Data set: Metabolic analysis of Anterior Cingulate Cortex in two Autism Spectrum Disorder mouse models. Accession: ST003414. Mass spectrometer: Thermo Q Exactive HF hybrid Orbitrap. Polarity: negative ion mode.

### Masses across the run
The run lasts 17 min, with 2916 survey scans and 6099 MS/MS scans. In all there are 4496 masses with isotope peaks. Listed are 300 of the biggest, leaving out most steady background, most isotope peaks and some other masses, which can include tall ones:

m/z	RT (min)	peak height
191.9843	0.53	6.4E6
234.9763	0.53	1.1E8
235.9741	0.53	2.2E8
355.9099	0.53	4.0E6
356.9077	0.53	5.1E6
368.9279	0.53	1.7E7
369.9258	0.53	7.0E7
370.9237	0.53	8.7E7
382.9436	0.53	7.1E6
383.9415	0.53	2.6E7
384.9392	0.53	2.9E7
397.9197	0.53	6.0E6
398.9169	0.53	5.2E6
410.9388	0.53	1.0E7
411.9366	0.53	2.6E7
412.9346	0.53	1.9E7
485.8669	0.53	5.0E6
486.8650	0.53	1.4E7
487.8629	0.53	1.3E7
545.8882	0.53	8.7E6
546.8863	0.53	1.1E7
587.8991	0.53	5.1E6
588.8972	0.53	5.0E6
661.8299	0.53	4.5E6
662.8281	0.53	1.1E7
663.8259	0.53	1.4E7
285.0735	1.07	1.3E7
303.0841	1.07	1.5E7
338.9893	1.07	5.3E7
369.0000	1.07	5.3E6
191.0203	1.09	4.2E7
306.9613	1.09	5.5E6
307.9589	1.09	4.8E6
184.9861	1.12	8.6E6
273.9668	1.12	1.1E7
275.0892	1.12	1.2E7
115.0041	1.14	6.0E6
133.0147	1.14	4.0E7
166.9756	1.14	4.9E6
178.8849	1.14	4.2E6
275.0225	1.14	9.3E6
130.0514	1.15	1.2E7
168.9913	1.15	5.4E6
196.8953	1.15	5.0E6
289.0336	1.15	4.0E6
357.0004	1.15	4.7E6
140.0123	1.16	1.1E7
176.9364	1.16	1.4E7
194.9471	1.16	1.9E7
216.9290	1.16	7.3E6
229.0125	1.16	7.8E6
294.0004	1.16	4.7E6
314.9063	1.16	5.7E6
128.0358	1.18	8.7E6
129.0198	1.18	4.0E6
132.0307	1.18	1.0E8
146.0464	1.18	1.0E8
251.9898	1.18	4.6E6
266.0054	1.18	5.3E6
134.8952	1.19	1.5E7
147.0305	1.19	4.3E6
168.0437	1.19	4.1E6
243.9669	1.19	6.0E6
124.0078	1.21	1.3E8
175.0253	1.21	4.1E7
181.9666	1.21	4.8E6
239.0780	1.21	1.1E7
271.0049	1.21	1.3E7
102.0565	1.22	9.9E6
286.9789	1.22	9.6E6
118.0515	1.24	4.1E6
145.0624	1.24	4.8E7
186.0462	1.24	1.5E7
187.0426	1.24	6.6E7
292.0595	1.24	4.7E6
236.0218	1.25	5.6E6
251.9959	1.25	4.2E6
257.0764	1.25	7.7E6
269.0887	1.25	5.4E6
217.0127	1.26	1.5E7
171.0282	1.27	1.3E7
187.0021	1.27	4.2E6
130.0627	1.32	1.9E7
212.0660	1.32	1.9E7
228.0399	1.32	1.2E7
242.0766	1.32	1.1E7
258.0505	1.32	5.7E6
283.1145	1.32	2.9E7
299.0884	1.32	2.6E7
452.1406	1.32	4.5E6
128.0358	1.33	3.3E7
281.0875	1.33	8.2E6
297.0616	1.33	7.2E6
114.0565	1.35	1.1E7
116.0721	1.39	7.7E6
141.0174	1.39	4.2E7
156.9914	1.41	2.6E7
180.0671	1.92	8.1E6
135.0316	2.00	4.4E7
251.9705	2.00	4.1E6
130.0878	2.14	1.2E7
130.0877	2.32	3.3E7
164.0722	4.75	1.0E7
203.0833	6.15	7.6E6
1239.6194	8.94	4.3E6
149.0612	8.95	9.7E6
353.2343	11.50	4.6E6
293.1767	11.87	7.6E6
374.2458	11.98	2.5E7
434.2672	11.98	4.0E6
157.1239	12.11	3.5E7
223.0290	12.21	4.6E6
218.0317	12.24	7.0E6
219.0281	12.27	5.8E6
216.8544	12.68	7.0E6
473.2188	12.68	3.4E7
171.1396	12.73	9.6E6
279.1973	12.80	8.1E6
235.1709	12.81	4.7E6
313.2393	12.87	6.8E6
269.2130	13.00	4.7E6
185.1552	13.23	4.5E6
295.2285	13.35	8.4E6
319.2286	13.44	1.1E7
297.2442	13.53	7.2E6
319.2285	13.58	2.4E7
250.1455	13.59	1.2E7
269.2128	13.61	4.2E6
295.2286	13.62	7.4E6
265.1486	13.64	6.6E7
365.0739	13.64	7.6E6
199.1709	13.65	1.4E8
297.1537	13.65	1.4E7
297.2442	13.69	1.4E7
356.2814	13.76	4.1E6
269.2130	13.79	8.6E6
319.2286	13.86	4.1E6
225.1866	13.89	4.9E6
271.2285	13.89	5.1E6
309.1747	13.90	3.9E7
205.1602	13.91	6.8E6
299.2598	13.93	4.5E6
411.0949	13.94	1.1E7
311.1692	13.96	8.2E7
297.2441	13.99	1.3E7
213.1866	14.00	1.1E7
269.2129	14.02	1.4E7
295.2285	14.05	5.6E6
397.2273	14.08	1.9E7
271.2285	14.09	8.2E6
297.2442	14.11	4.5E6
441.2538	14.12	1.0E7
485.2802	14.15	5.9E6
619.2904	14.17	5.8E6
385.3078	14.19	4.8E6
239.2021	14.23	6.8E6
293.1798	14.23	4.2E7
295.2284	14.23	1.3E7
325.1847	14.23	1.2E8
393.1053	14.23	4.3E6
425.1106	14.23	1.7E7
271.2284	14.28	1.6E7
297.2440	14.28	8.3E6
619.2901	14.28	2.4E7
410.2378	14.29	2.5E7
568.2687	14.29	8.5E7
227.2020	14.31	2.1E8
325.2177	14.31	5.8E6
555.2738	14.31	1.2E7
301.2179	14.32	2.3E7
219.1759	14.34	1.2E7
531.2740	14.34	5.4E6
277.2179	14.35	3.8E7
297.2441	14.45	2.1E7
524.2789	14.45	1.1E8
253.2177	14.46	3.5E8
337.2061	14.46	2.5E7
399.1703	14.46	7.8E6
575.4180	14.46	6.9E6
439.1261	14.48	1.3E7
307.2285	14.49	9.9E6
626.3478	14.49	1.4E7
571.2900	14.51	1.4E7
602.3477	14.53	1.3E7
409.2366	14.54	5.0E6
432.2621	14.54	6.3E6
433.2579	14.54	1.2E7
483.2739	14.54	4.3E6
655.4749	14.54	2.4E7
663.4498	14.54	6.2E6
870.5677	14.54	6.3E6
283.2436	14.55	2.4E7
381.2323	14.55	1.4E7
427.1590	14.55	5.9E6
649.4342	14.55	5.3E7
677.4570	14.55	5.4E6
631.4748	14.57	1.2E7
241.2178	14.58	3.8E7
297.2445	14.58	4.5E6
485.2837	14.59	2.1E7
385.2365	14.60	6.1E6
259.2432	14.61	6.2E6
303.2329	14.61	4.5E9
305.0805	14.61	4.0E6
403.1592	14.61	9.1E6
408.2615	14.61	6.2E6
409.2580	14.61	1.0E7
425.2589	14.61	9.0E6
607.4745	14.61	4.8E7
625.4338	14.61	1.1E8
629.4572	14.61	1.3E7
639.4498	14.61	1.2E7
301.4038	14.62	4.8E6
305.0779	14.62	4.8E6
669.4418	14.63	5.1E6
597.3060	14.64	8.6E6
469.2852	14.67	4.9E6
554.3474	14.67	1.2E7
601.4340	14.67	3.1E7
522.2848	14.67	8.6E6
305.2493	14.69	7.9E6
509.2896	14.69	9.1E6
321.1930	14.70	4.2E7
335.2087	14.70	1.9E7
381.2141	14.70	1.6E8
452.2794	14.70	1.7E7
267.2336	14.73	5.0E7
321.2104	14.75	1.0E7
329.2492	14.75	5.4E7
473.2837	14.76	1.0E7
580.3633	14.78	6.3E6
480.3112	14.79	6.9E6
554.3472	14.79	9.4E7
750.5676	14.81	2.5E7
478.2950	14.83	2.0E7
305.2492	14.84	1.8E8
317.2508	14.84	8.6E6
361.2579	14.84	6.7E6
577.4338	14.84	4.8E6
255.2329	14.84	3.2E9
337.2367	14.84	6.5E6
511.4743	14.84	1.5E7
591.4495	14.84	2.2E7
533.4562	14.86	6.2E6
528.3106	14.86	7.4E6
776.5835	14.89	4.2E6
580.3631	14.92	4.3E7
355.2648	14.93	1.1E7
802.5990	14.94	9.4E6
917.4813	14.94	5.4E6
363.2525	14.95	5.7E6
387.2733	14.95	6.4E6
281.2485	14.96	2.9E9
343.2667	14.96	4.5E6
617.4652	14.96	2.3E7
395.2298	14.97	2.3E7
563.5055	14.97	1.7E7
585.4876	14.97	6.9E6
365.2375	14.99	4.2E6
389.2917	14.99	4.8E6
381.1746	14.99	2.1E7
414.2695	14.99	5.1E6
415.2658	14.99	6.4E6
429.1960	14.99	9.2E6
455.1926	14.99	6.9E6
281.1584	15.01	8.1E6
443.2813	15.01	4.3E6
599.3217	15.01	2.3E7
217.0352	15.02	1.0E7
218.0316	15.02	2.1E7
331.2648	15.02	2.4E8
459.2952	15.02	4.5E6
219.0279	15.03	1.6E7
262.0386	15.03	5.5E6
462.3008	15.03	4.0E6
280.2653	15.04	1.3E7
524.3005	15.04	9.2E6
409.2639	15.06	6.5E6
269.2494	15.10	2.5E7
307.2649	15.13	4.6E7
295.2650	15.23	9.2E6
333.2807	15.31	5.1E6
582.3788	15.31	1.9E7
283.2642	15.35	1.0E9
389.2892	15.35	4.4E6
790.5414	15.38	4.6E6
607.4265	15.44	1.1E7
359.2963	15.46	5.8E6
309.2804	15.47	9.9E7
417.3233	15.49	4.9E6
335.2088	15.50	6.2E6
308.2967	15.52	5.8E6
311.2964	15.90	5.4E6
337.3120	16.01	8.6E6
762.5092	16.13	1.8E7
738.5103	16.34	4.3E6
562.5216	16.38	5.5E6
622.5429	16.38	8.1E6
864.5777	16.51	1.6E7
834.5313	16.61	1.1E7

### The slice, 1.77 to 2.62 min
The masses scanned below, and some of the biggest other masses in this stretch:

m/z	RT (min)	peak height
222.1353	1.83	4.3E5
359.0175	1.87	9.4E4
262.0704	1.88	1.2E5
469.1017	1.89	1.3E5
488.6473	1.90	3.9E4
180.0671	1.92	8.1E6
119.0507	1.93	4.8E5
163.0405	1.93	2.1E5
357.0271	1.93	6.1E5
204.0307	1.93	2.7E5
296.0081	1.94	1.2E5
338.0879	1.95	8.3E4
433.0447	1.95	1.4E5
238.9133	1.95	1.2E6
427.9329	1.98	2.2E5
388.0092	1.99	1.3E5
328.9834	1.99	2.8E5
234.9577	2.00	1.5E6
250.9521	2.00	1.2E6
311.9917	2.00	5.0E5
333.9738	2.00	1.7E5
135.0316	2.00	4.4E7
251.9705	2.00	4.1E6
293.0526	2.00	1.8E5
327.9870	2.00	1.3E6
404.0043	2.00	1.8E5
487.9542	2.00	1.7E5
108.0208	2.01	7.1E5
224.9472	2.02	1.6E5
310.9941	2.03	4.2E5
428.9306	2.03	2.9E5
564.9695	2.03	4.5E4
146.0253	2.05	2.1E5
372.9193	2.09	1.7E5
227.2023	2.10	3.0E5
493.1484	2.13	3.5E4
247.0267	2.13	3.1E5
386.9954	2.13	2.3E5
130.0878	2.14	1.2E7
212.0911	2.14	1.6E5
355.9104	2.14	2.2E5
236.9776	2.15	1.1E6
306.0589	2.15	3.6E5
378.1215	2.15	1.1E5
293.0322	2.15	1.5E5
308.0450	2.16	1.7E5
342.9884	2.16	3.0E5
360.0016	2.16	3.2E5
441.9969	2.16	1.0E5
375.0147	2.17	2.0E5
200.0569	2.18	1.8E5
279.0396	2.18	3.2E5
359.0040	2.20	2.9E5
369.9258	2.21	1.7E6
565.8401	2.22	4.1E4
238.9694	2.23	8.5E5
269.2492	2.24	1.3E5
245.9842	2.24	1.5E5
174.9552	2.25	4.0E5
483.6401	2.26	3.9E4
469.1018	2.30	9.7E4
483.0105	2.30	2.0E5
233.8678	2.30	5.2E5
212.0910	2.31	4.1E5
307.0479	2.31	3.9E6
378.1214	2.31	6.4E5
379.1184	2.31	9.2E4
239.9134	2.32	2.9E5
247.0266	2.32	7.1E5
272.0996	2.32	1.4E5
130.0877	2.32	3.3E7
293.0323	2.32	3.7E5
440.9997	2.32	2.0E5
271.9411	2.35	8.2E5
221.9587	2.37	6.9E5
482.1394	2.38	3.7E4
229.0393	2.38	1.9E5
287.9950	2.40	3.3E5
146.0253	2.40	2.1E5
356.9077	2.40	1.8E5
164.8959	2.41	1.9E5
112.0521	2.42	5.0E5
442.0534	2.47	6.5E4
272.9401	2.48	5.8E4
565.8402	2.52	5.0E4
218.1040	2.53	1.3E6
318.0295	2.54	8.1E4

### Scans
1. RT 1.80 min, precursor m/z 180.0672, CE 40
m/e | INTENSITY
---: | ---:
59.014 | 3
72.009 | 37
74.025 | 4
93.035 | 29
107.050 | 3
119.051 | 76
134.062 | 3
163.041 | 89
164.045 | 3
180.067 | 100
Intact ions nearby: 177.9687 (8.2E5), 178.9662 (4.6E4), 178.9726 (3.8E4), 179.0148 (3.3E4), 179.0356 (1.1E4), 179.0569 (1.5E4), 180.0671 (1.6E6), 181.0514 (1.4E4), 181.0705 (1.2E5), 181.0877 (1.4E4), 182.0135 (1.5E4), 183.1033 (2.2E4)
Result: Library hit: Tyrosine; C9H11NO3; [M-H]-; NC(Cc1ccc(O)cc1)C(=O)O. No standard was run, so an isomer is possible.
Annotated peaks:
  72.009 = C2H2NO2-
  74.025 = C2H4NO2- glycinate
  93.035 = C6H5O-
  107.050 = C7H7O-
  119.051 = C8H7O-
  134.062 = C8H8NO-
  163.041 = C9H7O3-
  180.067 = precursor

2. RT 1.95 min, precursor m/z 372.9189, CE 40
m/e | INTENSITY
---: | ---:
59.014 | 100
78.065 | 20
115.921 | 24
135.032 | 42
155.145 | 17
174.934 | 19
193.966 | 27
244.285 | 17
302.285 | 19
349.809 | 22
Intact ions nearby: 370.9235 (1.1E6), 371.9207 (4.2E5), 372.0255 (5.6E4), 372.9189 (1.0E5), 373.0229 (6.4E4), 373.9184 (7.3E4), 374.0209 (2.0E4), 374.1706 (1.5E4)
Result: Not annotated.

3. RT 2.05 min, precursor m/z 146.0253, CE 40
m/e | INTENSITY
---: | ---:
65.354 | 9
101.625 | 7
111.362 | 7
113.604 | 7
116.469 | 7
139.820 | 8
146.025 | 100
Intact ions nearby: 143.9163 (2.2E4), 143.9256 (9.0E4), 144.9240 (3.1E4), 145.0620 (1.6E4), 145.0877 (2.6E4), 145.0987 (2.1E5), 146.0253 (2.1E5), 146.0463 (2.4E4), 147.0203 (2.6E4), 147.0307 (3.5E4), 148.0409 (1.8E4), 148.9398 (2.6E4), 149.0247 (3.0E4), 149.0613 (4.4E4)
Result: Best ion formula, uncertain: C8H4NO2-. A better scan would help confirm this.

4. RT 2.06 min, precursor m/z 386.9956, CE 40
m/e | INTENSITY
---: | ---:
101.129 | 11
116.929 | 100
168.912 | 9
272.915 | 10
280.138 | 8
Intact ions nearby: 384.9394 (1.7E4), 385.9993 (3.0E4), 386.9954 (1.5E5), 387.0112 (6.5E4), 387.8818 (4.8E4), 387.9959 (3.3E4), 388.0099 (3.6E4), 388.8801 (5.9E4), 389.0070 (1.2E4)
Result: Likely inorganic or metal-containing ion.

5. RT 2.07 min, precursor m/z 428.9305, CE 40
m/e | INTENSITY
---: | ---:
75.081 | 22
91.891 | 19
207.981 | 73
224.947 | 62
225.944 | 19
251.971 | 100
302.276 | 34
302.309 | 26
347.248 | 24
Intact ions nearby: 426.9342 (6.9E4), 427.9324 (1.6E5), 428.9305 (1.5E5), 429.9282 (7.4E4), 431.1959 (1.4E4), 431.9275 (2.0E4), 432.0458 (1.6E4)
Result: Likely copper adduct ion: CuC16H7O9Na-.

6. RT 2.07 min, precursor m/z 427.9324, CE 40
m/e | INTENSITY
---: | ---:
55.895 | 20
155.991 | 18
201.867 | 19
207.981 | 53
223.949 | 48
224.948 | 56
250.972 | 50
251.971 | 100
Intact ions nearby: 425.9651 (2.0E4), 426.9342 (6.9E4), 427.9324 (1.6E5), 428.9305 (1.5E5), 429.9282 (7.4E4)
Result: Likely inorganic or metal-containing ion.

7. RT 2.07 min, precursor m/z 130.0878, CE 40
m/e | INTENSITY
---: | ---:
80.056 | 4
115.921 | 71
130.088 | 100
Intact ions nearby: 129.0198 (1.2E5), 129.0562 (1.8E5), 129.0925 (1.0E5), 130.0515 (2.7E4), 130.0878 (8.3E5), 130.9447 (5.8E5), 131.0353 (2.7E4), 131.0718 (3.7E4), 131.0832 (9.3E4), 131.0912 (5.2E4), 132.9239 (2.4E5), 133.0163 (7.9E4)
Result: Ion formula C6H12NO2-; adduct and structure open. A better scan would help confirm this.

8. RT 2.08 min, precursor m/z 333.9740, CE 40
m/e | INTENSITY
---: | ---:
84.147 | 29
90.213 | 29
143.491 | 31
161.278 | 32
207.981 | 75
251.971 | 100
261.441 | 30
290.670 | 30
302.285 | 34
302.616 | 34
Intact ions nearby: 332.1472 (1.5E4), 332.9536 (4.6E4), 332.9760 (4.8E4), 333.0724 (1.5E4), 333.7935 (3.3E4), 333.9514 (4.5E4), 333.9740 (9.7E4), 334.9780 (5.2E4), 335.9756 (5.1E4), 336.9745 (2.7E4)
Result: Likely inorganic or metal-containing ion.

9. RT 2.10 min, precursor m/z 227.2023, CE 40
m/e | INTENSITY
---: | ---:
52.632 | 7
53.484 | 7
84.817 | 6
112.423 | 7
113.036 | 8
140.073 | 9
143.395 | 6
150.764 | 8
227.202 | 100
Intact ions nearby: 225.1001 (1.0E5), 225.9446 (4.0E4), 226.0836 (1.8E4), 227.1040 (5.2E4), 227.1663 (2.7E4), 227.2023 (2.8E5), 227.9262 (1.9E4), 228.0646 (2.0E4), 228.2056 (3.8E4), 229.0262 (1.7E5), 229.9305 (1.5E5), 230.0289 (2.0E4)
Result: Best ion formula, uncertain: C14H27O2-. A better scan would help confirm this.

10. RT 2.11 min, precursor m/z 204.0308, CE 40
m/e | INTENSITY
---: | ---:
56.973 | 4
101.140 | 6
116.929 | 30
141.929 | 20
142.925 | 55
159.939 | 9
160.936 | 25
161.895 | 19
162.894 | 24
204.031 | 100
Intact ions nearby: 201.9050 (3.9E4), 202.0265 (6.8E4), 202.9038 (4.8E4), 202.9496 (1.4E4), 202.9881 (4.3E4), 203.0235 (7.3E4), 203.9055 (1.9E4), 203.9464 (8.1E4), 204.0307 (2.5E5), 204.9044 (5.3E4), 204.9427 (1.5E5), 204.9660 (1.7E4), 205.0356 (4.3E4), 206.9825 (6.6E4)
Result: Likely inorganic or metal-containing ion.

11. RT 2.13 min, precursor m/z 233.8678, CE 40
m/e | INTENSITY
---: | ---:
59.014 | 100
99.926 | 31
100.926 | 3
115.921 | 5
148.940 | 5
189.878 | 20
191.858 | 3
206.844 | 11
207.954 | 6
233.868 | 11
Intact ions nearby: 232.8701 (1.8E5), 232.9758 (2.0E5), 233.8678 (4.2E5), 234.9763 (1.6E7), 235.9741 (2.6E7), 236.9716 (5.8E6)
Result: Likely inorganic or metal-containing ion.

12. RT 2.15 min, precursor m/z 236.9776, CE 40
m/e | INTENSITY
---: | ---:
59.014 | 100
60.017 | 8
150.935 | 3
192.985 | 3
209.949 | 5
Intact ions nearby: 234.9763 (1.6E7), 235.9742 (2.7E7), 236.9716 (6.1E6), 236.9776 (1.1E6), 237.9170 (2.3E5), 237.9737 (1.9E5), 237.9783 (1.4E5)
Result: Ranked ion formulas (unconfirmed): C7H10BrO4-, score 0.11. The spectrum may be mixed.

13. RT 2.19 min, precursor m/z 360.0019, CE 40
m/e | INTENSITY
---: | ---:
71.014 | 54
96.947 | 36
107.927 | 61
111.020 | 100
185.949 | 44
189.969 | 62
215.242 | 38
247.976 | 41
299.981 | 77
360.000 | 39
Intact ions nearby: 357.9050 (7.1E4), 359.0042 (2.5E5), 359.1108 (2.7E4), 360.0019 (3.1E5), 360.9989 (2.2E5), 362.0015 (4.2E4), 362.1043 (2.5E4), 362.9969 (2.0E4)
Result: Likely inorganic or metal-containing ion.

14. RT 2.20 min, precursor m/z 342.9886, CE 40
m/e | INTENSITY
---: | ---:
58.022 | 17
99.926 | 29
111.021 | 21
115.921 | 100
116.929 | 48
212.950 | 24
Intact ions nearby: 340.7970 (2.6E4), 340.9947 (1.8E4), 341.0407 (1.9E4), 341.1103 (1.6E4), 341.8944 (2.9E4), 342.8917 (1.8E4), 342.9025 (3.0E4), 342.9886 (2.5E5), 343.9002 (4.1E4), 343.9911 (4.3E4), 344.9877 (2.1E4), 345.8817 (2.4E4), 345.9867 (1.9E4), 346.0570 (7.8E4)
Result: Likely inorganic or metal-containing ion.

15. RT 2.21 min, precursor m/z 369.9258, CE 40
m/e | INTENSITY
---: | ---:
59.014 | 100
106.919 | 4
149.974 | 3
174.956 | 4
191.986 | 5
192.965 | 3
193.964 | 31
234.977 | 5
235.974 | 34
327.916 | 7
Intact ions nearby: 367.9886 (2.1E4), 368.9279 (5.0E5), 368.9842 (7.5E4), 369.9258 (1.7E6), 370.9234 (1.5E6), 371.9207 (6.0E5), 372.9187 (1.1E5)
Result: Likely inorganic or metal-containing ion.

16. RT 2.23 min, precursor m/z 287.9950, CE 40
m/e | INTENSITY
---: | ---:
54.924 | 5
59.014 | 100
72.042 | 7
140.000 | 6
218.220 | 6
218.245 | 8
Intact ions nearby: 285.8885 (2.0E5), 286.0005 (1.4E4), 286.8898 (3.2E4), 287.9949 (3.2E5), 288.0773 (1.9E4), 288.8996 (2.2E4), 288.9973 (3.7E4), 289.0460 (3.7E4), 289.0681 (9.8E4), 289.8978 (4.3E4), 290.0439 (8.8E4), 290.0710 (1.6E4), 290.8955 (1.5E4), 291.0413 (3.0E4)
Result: Ranked ion formulas (unconfirmed): C8H8N3O5P2-, score 0.08.

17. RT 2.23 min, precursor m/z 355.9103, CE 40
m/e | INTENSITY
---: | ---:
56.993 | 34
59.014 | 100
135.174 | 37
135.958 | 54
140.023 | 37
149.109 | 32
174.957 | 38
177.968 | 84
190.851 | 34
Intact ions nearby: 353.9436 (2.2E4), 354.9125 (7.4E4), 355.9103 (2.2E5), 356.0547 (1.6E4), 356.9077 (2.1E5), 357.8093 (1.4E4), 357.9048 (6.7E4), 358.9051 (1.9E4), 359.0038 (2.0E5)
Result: Likely inorganic or metal-containing ion.

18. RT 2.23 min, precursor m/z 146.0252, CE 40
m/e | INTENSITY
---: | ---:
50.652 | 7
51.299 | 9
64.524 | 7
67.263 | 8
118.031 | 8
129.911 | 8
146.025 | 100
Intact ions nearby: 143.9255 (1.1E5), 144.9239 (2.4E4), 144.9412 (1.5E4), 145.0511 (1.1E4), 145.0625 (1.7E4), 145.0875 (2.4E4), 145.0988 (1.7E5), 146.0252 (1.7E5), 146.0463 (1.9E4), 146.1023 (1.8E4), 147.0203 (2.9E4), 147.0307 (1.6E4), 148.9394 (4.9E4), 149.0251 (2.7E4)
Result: Ion formula C8H4NO2-; adduct and structure open. A better scan would help confirm this.

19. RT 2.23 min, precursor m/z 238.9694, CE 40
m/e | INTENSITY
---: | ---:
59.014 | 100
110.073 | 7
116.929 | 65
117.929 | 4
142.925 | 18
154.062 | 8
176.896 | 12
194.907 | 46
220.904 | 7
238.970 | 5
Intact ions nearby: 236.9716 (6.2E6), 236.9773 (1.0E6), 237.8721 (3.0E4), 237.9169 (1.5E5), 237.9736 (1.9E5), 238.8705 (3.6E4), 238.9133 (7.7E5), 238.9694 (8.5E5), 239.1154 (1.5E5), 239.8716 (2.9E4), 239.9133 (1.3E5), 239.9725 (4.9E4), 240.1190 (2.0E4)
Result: Not annotated. The spectrum may be mixed.

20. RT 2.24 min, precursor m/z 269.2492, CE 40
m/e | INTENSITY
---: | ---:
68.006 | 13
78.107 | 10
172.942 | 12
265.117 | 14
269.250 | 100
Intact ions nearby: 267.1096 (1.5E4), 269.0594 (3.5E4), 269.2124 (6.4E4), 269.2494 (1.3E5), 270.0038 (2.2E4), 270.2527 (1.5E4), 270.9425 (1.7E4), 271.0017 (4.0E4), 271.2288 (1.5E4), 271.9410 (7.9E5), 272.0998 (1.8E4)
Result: Ion formula C17H33O2-; adduct and structure open.

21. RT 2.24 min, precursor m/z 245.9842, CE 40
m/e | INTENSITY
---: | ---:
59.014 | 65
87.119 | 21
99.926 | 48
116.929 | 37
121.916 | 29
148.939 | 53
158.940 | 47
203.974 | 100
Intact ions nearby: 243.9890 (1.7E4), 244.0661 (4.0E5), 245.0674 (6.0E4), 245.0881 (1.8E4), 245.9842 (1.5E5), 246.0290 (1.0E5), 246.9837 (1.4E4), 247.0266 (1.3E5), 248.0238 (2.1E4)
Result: Likely inorganic or metal-containing ion.

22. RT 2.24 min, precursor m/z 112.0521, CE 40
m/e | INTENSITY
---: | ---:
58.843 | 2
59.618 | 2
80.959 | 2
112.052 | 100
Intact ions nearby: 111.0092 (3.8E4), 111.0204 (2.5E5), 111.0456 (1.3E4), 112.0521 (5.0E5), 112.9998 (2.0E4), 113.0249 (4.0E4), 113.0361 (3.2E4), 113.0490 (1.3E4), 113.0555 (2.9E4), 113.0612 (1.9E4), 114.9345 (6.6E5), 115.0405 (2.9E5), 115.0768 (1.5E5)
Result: Ion formula C4H6N3O-; adduct and structure open. A better scan would help confirm this.

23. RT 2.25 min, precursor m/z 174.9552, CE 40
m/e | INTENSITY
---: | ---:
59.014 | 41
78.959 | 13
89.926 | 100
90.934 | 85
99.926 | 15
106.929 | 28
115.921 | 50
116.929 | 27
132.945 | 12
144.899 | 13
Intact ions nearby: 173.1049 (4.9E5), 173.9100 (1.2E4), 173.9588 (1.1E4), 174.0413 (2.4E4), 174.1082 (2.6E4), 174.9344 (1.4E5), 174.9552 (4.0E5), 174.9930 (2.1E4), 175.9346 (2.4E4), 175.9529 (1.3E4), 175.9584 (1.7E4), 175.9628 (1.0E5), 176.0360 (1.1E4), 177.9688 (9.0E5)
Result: Likely inorganic or metal-containing ion.

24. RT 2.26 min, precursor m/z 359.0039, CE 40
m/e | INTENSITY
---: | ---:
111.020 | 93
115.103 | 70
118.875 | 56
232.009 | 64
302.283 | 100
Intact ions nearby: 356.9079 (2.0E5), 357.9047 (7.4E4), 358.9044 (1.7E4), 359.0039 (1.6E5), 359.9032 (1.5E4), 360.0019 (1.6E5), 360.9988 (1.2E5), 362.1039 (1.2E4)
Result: Likely inorganic or metal-containing ion. A better scan would help confirm this.

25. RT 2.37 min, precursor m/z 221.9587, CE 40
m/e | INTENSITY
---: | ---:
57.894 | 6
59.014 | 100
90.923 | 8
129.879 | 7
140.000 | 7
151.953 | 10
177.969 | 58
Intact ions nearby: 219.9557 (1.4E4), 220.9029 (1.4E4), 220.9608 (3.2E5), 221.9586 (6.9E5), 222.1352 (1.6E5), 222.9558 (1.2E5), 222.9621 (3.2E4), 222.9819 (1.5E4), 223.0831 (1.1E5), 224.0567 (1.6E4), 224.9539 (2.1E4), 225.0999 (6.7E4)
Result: Mass differences fit CO2 to 177.969.

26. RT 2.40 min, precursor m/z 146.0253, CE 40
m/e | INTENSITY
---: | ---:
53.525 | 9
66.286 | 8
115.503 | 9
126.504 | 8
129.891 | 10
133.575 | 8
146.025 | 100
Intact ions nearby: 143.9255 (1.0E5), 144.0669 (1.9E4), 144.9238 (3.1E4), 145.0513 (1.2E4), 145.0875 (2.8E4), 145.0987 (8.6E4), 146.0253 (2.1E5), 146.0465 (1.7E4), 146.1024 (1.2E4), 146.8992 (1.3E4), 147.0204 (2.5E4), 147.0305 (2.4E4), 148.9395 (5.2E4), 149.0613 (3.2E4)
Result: Ion formula C8H4NO2-; adduct and structure open. A better scan would help confirm this.

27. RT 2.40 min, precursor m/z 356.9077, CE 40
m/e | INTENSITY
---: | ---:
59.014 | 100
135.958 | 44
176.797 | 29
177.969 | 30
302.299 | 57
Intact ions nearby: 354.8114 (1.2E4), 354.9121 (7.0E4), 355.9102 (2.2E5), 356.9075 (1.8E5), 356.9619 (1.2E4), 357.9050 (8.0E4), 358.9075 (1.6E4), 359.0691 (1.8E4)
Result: Likely inorganic or metal-containing ion. A better scan would help confirm this.

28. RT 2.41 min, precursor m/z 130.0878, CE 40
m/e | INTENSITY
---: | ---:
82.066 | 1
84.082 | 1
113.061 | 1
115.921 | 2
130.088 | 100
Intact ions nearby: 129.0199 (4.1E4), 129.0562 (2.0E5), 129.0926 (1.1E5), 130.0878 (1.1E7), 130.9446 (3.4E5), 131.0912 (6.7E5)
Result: Ion formula C6H12NO2-; adduct and structure open.
Annotated peaks:
  82.066 = C5H8N-
  84.082 = C5H10N-
  113.061 = C6H9O2-
  130.088 = precursor

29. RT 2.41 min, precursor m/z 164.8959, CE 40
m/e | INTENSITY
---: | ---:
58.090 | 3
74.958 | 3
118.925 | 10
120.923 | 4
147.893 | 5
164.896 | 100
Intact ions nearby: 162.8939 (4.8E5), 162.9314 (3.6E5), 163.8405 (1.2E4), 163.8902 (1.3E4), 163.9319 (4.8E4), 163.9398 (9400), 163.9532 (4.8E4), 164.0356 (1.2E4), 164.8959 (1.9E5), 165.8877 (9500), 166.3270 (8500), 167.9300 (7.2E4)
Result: Likely inorganic or metal-containing ion.

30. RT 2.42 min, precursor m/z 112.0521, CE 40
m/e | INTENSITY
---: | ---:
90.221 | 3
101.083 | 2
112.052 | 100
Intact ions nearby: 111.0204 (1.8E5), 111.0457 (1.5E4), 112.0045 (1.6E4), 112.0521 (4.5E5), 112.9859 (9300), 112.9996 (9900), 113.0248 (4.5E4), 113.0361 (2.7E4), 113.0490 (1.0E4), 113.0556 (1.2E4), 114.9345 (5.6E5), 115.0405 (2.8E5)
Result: Ion formula C4H6N3O-; adduct and structure open. A better scan would help confirm this.

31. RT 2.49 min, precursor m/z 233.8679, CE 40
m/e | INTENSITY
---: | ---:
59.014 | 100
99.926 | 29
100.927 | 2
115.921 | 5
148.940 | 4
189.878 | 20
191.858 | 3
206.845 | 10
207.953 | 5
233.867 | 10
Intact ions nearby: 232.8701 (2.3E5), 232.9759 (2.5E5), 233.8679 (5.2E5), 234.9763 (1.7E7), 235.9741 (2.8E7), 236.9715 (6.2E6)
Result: Likely inorganic or metal-containing ion.

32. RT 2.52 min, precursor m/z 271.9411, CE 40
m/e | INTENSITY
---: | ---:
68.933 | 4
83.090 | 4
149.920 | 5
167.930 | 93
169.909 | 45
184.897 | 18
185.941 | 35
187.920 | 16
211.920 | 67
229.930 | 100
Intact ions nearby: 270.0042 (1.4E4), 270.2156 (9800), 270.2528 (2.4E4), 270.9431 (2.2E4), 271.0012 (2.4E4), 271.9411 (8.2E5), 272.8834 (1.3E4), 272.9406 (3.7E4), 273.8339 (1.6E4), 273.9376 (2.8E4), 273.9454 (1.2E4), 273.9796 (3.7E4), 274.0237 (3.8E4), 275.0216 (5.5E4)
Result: Likely inorganic or metal-containing ion.

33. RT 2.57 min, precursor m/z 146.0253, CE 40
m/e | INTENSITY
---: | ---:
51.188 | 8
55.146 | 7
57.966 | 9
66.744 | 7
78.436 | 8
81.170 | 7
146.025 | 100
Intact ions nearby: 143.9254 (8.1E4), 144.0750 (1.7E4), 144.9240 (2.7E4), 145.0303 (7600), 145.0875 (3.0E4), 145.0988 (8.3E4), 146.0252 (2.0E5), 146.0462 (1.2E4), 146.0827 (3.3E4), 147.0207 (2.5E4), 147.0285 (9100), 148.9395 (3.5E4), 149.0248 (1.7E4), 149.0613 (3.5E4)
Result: Ion formula C8H4NO2-; adduct and structure open. A better scan would help confirm this.

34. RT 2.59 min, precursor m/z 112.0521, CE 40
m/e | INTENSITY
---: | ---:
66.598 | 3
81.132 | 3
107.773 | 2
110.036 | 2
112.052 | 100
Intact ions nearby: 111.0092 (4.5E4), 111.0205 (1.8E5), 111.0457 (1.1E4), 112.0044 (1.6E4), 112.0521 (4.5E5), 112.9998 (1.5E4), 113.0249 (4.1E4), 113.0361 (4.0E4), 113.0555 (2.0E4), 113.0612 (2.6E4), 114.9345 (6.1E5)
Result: Ion formula C4H6N3O-; adduct and structure open. A better scan would help confirm this.

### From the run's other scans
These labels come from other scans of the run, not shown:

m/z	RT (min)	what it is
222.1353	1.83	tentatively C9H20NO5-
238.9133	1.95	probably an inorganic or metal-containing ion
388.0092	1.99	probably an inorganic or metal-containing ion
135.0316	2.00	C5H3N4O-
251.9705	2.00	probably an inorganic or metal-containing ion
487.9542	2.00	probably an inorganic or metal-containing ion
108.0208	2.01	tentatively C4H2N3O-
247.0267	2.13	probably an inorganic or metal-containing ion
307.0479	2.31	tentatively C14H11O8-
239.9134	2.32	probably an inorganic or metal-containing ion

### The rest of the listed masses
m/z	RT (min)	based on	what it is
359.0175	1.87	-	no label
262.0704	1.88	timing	probably [M-H+CH3COONa]- of the molecule that gives 180.0671 (putatively Tyrosine)
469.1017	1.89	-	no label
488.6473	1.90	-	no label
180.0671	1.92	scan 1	putatively Tyrosine, C9H11NO3 [M-H]-
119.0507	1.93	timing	probably an in-source fragment of the molecule that gives 180.0671 (putatively Tyrosine)
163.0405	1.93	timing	probably an in-source fragment of the molecule that gives 180.0671 (putatively Tyrosine)
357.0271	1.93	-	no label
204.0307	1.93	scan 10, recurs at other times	probably an inorganic or metal-containing ion (perhaps background, or a peak's tail)
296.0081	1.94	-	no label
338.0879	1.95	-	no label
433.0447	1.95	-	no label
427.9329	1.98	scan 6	probably an inorganic or metal-containing ion
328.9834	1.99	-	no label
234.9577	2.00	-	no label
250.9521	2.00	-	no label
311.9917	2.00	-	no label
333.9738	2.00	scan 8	probably an inorganic or metal-containing ion
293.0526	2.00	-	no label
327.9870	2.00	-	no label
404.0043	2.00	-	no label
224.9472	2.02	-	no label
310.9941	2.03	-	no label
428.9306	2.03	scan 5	probably a copper adduct ion
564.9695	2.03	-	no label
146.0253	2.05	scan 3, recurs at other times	tentatively C8H4NO2- (perhaps background, or a peak's tail)
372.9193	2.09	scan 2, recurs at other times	no label (perhaps background, or a peak's tail)
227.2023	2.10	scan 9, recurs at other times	tentatively C14H27O2- (perhaps background, or a peak's tail)
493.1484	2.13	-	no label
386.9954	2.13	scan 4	probably an inorganic or metal-containing ion
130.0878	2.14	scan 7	probably C6H12NO2-
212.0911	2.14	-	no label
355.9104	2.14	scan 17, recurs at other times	probably an inorganic or metal-containing ion (perhaps background, or a peak's tail)
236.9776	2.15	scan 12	no label
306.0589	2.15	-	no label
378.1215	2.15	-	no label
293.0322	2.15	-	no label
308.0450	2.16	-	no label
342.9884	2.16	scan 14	probably an inorganic or metal-containing ion
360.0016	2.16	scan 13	probably an inorganic or metal-containing ion
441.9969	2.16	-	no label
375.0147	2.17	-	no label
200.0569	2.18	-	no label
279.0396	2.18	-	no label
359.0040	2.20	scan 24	probably an inorganic or metal-containing ion
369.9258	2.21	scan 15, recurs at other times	probably an inorganic or metal-containing ion (perhaps background, or a peak's tail)
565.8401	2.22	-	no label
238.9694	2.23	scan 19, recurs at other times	no label (perhaps background, or a peak's tail)
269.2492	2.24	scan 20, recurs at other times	probably C17H33O2- (perhaps background, or a peak's tail)
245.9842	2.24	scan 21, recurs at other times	probably an inorganic or metal-containing ion (perhaps background, or a peak's tail)
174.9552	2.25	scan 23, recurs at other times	probably an inorganic or metal-containing ion (perhaps background, or a peak's tail)
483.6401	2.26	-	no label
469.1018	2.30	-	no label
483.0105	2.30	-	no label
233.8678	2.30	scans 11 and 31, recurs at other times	probably an inorganic or metal-containing ion (perhaps background, or a peak's tail)
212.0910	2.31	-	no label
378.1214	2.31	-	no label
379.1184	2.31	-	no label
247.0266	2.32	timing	probably [M-H]- of the molecule that gives 307.0479 (tentatively C12H8O6)
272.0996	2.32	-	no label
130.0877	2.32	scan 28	C6H12NO2-
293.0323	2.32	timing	probably [M+HCOO]- of the molecule that gives 307.0479 (tentatively C12H8O6)
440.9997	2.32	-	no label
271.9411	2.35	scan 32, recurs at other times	probably an inorganic or metal-containing ion (perhaps background, or a peak's tail)
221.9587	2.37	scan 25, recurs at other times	no label (perhaps background, or a peak's tail)
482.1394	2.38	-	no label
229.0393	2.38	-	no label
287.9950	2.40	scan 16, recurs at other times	no label (perhaps background, or a peak's tail)
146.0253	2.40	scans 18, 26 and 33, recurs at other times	probably C8H4NO2- (perhaps background, or a peak's tail)
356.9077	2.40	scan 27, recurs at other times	probably an inorganic or metal-containing ion (perhaps background, or a peak's tail)
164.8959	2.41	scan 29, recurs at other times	probably an inorganic or metal-containing ion (perhaps background, or a peak's tail)
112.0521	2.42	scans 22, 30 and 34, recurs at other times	probably C4H6N3O- (perhaps background, or a peak's tail)
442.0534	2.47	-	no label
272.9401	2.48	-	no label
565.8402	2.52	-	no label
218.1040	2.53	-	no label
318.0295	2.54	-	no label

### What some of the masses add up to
- At 1.92 min, 4 masses probably come from one molecule, putatively Tyrosine (C9H11NO3): 180.0671 [M-H]-, 262.0704 [M-H+CH3COONa]-, 119.0507 fragment and 163.0405 fragment.
- At 2.31 min, 3 masses probably come from one molecule, C12H8O6: 307.0479 [M+CH3COO]-, 247.0266 [M-H]- and 293.0323 [M+HCOO]-.